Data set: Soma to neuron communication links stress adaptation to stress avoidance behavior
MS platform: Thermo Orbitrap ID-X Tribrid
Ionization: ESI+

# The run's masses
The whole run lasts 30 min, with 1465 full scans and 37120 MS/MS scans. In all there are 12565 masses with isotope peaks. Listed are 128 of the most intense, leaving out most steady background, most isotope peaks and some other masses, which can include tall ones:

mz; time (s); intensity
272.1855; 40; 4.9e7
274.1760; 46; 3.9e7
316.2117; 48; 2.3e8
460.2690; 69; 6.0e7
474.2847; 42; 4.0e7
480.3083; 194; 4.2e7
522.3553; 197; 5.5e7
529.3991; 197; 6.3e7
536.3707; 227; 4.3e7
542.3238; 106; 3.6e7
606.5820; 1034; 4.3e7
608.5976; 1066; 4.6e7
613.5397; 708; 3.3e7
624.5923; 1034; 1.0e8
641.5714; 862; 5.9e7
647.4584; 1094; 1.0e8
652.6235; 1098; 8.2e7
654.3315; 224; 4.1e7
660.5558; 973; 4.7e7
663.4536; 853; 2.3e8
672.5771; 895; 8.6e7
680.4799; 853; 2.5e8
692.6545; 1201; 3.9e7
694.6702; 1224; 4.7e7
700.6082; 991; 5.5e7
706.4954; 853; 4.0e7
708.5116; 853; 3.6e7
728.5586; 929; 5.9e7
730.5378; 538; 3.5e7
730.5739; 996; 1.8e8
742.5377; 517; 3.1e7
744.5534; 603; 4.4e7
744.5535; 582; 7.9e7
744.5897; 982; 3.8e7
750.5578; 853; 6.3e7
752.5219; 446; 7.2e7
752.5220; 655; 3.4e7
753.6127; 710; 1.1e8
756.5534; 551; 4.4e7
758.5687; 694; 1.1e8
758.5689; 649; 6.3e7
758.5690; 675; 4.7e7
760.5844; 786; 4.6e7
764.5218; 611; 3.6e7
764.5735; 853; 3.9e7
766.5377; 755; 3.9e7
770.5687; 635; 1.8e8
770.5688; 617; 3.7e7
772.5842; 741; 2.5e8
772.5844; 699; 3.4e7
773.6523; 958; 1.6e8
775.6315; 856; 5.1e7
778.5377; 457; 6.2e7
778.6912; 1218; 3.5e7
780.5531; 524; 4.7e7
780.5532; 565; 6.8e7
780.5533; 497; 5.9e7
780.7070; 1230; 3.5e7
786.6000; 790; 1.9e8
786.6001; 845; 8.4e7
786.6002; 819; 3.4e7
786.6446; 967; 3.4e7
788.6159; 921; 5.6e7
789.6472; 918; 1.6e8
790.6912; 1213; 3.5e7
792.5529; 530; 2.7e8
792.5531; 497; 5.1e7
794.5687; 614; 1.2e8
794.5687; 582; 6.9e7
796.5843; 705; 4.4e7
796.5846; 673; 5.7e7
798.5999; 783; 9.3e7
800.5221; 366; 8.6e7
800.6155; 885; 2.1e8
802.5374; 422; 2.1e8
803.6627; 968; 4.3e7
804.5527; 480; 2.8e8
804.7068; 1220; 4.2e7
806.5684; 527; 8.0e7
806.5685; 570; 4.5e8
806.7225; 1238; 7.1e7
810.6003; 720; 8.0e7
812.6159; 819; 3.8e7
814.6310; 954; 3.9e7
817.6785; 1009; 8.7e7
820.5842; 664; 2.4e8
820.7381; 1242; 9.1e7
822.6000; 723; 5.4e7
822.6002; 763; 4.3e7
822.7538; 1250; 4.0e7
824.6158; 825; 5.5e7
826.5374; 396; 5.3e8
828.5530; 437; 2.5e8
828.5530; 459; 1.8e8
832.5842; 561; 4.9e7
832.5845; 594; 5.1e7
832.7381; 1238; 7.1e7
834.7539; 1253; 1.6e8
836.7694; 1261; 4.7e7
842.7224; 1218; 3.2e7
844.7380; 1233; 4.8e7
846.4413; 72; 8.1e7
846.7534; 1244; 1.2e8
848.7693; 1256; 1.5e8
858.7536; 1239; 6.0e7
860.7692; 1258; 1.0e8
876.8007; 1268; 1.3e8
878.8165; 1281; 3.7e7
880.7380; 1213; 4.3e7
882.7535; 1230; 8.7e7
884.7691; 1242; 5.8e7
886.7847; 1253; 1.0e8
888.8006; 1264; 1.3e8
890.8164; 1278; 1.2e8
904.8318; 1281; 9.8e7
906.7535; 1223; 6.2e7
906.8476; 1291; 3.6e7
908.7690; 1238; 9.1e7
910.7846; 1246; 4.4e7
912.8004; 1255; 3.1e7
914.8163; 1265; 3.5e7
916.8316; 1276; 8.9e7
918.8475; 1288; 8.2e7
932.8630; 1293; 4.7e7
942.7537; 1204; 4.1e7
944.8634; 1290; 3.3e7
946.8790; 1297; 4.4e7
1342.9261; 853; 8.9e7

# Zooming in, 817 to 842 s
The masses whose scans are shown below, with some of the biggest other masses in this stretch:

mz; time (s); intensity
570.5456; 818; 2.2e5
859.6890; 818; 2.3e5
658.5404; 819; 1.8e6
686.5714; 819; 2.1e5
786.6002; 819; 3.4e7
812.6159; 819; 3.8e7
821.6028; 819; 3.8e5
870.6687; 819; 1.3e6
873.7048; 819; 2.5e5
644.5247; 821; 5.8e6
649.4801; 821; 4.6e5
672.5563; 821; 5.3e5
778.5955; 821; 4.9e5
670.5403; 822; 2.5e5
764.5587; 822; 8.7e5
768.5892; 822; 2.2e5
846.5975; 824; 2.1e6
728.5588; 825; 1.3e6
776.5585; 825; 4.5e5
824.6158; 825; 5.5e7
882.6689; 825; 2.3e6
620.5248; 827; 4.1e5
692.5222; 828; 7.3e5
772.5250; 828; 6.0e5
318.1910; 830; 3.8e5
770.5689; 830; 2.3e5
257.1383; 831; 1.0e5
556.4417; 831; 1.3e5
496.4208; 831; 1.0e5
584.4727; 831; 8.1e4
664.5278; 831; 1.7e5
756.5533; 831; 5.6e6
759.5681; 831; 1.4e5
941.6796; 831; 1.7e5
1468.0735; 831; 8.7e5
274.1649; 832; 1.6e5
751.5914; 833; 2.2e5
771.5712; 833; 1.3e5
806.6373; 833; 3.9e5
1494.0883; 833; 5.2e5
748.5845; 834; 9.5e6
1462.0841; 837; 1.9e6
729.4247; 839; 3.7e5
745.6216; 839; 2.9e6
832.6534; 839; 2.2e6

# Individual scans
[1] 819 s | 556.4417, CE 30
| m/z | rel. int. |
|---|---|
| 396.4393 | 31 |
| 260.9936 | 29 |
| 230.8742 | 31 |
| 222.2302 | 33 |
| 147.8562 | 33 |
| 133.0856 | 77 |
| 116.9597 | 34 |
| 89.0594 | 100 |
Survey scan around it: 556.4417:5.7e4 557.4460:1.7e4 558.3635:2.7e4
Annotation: Tentatively Octaethylene glycol monododecyl ether, CCCCCCCCCCCCOCCOCCOCCOCCOCCOCCOCCOCCO or a related isomer (C28H58O9, [M+NH4]+).

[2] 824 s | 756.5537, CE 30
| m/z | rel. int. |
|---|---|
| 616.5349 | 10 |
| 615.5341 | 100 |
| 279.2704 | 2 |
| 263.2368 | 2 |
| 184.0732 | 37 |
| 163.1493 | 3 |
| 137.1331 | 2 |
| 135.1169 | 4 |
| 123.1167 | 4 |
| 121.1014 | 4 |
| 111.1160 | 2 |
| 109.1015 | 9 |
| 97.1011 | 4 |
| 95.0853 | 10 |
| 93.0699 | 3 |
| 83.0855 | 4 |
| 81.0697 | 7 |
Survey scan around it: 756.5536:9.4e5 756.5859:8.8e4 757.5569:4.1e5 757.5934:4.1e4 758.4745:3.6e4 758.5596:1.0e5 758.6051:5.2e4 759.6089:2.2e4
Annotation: Ion formula C42H79NO8P+; adduct and structure open. (p = 1.00). Likely class: Glycerophospholipids.
Assigned peaks:
- 81.0697 = C6H9+
- 83.0855 = C6H11+
- 95.0853 = C7H11+
- 97.1011 = C7H13+
- 109.1015 = C8H13+
- 123.1167 = C9H15+
- 135.1169 = C10H15+
- 184.0732 = C5H15NO4P+
- 615.5341 = C40H71O4+ (C2H8NO4P lost)

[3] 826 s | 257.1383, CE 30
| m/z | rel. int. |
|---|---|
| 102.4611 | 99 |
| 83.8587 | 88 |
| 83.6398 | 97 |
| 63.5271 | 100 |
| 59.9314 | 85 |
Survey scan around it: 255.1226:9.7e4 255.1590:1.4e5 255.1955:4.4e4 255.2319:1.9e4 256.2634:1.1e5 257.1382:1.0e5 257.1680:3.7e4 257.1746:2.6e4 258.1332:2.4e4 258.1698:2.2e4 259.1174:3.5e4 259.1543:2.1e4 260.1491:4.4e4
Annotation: Tentative composition C13H21O5+. Another ion of the same compound would help confirm this. Much of the strong signal is not assigned to this ion.

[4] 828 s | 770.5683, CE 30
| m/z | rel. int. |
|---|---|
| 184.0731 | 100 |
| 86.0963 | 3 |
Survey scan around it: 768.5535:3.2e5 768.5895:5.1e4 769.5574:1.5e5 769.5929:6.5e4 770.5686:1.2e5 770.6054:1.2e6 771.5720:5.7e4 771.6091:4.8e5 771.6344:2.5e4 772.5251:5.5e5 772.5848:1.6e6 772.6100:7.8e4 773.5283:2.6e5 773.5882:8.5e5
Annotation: Ion C43H81NO8P+, likely [M+H]+ of C43H80NO8P; structure open. (p = 0.97). Likely class: Glycerophospholipids.
Assigned peaks:
- 184.0731 = C5H15NO4P+

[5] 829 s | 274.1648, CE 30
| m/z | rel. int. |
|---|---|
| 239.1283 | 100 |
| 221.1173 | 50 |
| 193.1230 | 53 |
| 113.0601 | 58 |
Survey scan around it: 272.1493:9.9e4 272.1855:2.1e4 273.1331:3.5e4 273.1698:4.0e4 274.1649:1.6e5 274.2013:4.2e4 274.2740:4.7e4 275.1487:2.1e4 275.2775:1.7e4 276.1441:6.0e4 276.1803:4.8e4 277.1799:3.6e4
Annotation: Tentative composition C13H24NO5+.

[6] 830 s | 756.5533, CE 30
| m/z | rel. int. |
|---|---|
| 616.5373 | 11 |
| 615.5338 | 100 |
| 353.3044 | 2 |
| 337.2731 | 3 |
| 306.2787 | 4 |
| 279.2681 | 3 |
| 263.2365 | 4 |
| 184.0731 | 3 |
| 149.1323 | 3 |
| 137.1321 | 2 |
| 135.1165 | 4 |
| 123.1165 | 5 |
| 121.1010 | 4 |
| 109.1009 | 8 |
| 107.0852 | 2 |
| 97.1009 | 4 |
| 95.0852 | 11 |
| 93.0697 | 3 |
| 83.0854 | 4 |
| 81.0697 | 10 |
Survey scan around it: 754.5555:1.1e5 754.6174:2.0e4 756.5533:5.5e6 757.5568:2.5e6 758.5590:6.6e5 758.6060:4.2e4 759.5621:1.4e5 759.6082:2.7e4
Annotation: [M+H]+ of PE 37:3, C42H78NO8P (rule-based lipid annotation).
Assigned peaks:
- 81.0697 = C6H9+
- 83.0854 = C6H11+
- 95.0852 = C7H11+
- 97.1009 = C7H13+
- 109.1009 = C8H13+
- 123.1165 = C9H15+
- 135.1165 = C10H15+
- 263.2365 = C18H31O+
- 615.5338 = C40H71O4+ (C2H8NO4P lost)

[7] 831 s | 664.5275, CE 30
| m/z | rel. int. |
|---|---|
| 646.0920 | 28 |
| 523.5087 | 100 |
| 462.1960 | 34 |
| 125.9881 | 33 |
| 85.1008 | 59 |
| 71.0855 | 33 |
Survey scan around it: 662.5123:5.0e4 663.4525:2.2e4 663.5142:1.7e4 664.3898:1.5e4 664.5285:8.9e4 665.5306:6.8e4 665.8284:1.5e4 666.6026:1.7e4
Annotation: Ion formula C36H75NO7P+; adduct and structure open. (p = 0.95). Likely class: Glycerophospholipids.
Assigned peaks:
- 71.0855 = C5H11+
- 85.1008 = C6H13+
- 523.5087 = C34H67O3+ (C2H8NO4P lost)

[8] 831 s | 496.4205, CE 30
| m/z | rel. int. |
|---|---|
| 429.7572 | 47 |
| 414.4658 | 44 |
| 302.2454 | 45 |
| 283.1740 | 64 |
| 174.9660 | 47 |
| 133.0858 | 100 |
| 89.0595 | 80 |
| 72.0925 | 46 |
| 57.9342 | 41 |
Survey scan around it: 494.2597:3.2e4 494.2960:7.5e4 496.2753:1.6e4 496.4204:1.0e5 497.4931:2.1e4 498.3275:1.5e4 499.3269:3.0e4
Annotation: Tentative composition C26H58NO7+. (p = 0.58).
Assigned peaks:
- 283.1740 = C12H27O7+
Structure candidates for C26H54O7 [M+NH4]+, most likely first:
- 3,6,9,12,15,18-Hexaoxadotriacontan-1-ol, CCCCCCCCCCCCCCOCCOCCOCCOCCOCCOCCO, p=26%
- other, p=74%

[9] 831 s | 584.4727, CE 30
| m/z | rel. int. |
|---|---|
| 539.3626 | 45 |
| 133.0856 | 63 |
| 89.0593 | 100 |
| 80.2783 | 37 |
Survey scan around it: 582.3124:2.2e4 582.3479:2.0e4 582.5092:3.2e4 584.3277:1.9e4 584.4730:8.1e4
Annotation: Tentatively CCCCCCCCCCCCCCOCCOCCOCCOCCOCCOCCOCCOCCO or a related isomer (C30H62O9, [M+NH4]+). (p = 0.51).
Assigned peaks:
- 89.0593 = C4H9O2+
- 133.0856 = C6H13O3+
Structure candidates for C30H62O9 [M+NH4]+, most likely first:
- CCCCCCCCCCCCCCOCCOCCOCCOCCOCCOCCOCCOCCO, p=41%
- CCCCCCCCOCCOCCOCCOCCOCCOCCOCCOCCOCCCCCC, p=4%
- CCCCCCCOCCOCCOCCOCCOCCOCCOCCOCCOCCCCCCC, p=4%
- other, p=51%

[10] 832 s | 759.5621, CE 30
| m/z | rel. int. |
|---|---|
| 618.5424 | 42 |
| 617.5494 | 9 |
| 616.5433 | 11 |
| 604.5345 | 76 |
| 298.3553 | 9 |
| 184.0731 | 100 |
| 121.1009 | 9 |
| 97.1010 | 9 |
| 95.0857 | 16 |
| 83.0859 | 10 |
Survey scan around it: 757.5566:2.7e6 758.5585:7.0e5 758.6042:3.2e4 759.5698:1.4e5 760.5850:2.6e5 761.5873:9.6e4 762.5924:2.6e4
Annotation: Neutral losses: C2H8NO4P to 618.5424. By mass alone: 121.1009 C9H13+, 97.1010 C7H13+, 95.0857 C7H11+. Ranked ion formulas (unconfirmed): C41H80N2O8P+, score 0.13. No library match.

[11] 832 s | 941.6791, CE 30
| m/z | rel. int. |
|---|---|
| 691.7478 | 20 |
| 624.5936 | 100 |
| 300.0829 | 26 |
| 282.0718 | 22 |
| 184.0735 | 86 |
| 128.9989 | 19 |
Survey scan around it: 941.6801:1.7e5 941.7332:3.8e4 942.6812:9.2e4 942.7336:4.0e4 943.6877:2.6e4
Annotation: Ion C48H98N2O13P+, likely [M+H]+ of C48H97N2O13P; structure open. (p = 0.79).
Assigned peaks:
- 184.0735 = C5H15NO4P+
- 282.0718 = C13H14O7+•
- 300.0829 = C9H19NO8P+
Structure candidates for C48H97N2O13P [M+H]+, most likely first:
- PE-NMe-GlcCer 16:0(3OH,4OH,14Me)/22:0(2OH), CCCCCCCCCCCCCCCCCCCCC(O)C(=O)NC(COC1OC(COP(=O)(O)OCCNC)C(O)C(O)C1O)C(O)C(O)CCCCCCCCCCC(C)C, p=42%
- other, p=58%

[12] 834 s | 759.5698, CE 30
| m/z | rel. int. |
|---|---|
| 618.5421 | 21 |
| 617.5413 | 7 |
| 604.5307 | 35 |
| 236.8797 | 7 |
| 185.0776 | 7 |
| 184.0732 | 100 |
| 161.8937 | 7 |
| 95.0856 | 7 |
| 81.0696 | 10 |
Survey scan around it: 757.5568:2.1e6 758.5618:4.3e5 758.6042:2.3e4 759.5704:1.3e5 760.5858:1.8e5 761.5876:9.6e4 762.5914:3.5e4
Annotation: By mass alone: 95.0856 C7H11+, 81.0696 C6H9+. Formula: undetermined. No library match.

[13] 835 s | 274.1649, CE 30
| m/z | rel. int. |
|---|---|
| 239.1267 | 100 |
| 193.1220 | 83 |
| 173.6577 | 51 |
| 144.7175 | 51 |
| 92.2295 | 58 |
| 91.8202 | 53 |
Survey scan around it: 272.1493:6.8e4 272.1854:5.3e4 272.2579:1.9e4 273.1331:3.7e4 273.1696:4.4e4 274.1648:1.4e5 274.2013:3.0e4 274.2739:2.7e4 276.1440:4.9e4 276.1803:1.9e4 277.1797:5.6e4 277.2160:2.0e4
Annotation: Ion formula C13H24NO5+; adduct and structure open. A better scan would help confirm this.

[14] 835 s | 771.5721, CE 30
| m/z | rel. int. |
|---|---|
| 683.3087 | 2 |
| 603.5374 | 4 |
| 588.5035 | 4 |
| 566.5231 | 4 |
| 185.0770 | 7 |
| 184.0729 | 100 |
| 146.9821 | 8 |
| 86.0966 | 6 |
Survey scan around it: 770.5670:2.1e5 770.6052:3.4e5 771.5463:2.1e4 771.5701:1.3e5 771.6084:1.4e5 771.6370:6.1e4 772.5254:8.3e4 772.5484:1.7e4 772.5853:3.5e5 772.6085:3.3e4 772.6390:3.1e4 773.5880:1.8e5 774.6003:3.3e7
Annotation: Ion formula C43H81NO8P+; adduct and structure open. (p = 0.97) Likely class: Glycerophospholipids. The selected precursor is its M+1 isotope peak. The spectrum may be mixed.

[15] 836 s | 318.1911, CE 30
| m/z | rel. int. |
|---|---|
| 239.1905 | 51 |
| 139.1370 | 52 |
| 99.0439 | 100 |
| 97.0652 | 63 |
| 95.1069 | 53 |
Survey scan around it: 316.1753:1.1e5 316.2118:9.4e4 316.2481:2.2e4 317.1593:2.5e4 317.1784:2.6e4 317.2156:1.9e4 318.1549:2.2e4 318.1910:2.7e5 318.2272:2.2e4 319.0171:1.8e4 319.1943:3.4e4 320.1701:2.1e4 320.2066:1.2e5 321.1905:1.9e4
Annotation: Tentative composition C15H28NO6+. (p = 0.71).
Assigned peaks:
- 97.0652 = C6H9O+
- 99.0439 = C5H7O2+

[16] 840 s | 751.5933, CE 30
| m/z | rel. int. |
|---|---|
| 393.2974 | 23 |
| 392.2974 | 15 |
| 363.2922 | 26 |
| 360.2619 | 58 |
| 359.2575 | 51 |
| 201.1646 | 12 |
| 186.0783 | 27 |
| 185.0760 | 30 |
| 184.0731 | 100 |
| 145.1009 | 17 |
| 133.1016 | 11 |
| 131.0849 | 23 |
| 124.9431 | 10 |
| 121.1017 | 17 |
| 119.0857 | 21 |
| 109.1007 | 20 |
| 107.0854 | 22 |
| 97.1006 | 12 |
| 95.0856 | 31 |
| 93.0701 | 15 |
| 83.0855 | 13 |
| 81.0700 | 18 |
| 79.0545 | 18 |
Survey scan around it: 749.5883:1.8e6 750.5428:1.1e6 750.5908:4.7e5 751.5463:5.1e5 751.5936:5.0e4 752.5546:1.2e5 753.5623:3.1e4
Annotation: By mass alone: 145.1009 C11H13+, 131.0849 C10H11+, 119.0857 C9H11+, 109.1007 C8H13+, 107.0854 C8H11+, 97.1006 C7H13+, 95.0856 C7H11+, 93.0701 C7H9+, 83.0855 C6H11+, 81.0700 C6H9+, 79.0545 C6H7+. Formula: undetermined. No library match. The spectrum may be mixed.

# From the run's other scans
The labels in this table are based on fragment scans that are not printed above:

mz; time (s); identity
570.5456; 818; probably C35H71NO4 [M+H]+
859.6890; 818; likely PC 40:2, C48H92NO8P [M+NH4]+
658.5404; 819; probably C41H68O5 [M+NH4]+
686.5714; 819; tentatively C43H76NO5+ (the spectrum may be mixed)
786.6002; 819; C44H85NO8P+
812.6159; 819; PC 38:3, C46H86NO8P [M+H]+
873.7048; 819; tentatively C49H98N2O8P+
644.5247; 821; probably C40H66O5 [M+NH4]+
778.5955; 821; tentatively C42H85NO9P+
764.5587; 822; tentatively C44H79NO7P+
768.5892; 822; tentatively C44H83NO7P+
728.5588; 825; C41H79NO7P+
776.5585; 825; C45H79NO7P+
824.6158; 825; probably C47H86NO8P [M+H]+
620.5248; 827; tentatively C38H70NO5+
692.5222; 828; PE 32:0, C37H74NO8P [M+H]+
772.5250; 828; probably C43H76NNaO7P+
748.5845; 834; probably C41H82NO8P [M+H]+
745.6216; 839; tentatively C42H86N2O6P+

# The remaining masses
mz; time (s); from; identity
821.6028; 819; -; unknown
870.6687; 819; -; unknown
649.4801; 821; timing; probably [M+Na]+ of the molecule that gives 644.5247 (C40H66O5)
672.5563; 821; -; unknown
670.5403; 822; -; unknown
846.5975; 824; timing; probably [M+Na]+ of the molecule that gives 824.6158 (C47H86NO8P)
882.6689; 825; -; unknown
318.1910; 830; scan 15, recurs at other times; tentatively C15H28NO6+ (perhaps background, or a peak's tail)
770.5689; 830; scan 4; probably C43H80NO8P [M+H]+
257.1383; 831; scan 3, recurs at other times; tentatively C13H21O5+ (the spectrum may be mixed) (perhaps background, or a peak's tail)
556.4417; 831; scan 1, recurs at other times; tentatively Octaethylene glycol monododecyl ether or an isomer, C28H58O9 [M+NH4]+, usually a lab contaminant (perhaps background, or a peak's tail)
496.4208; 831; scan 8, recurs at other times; tentatively C26H58NO7+ (perhaps background, or a peak's tail)
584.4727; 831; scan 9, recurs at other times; tentatively CCCCCCCCCCCCCCOCCOCCOCCOCCOCCOCCOCCOCCO or an isomer, C30H62O9 [M+NH4]+, usually a lab contaminant (perhaps background, or a peak's tail)
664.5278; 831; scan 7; C36H75NO7P+
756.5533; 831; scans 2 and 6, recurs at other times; PE 37:3, C42H78NO8P [M+H]+ (perhaps background, or a peak's tail)
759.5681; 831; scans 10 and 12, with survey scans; probably an isotope peak of 756.5533
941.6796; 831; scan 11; probably C48H97N2O13P [M+H]+
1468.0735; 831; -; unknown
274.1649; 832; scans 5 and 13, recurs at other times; tentatively C13H24NO5+ (perhaps background, or a peak's tail)
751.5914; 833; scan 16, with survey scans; probably an isotope peak of 748.5845
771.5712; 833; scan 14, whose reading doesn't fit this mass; unknown
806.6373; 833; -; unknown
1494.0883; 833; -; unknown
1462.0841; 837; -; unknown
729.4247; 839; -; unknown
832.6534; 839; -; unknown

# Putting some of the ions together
- At 821 s, 2 masses probably come from one molecule, C40H66O5: 644.5247 [M+NH4]+ and 649.4801 [M+Na]+.
- At 825 s, 2 masses probably come from one molecule, C47H86NO8P: 824.6158 [M+H]+ and 846.5975 [M+Na]+.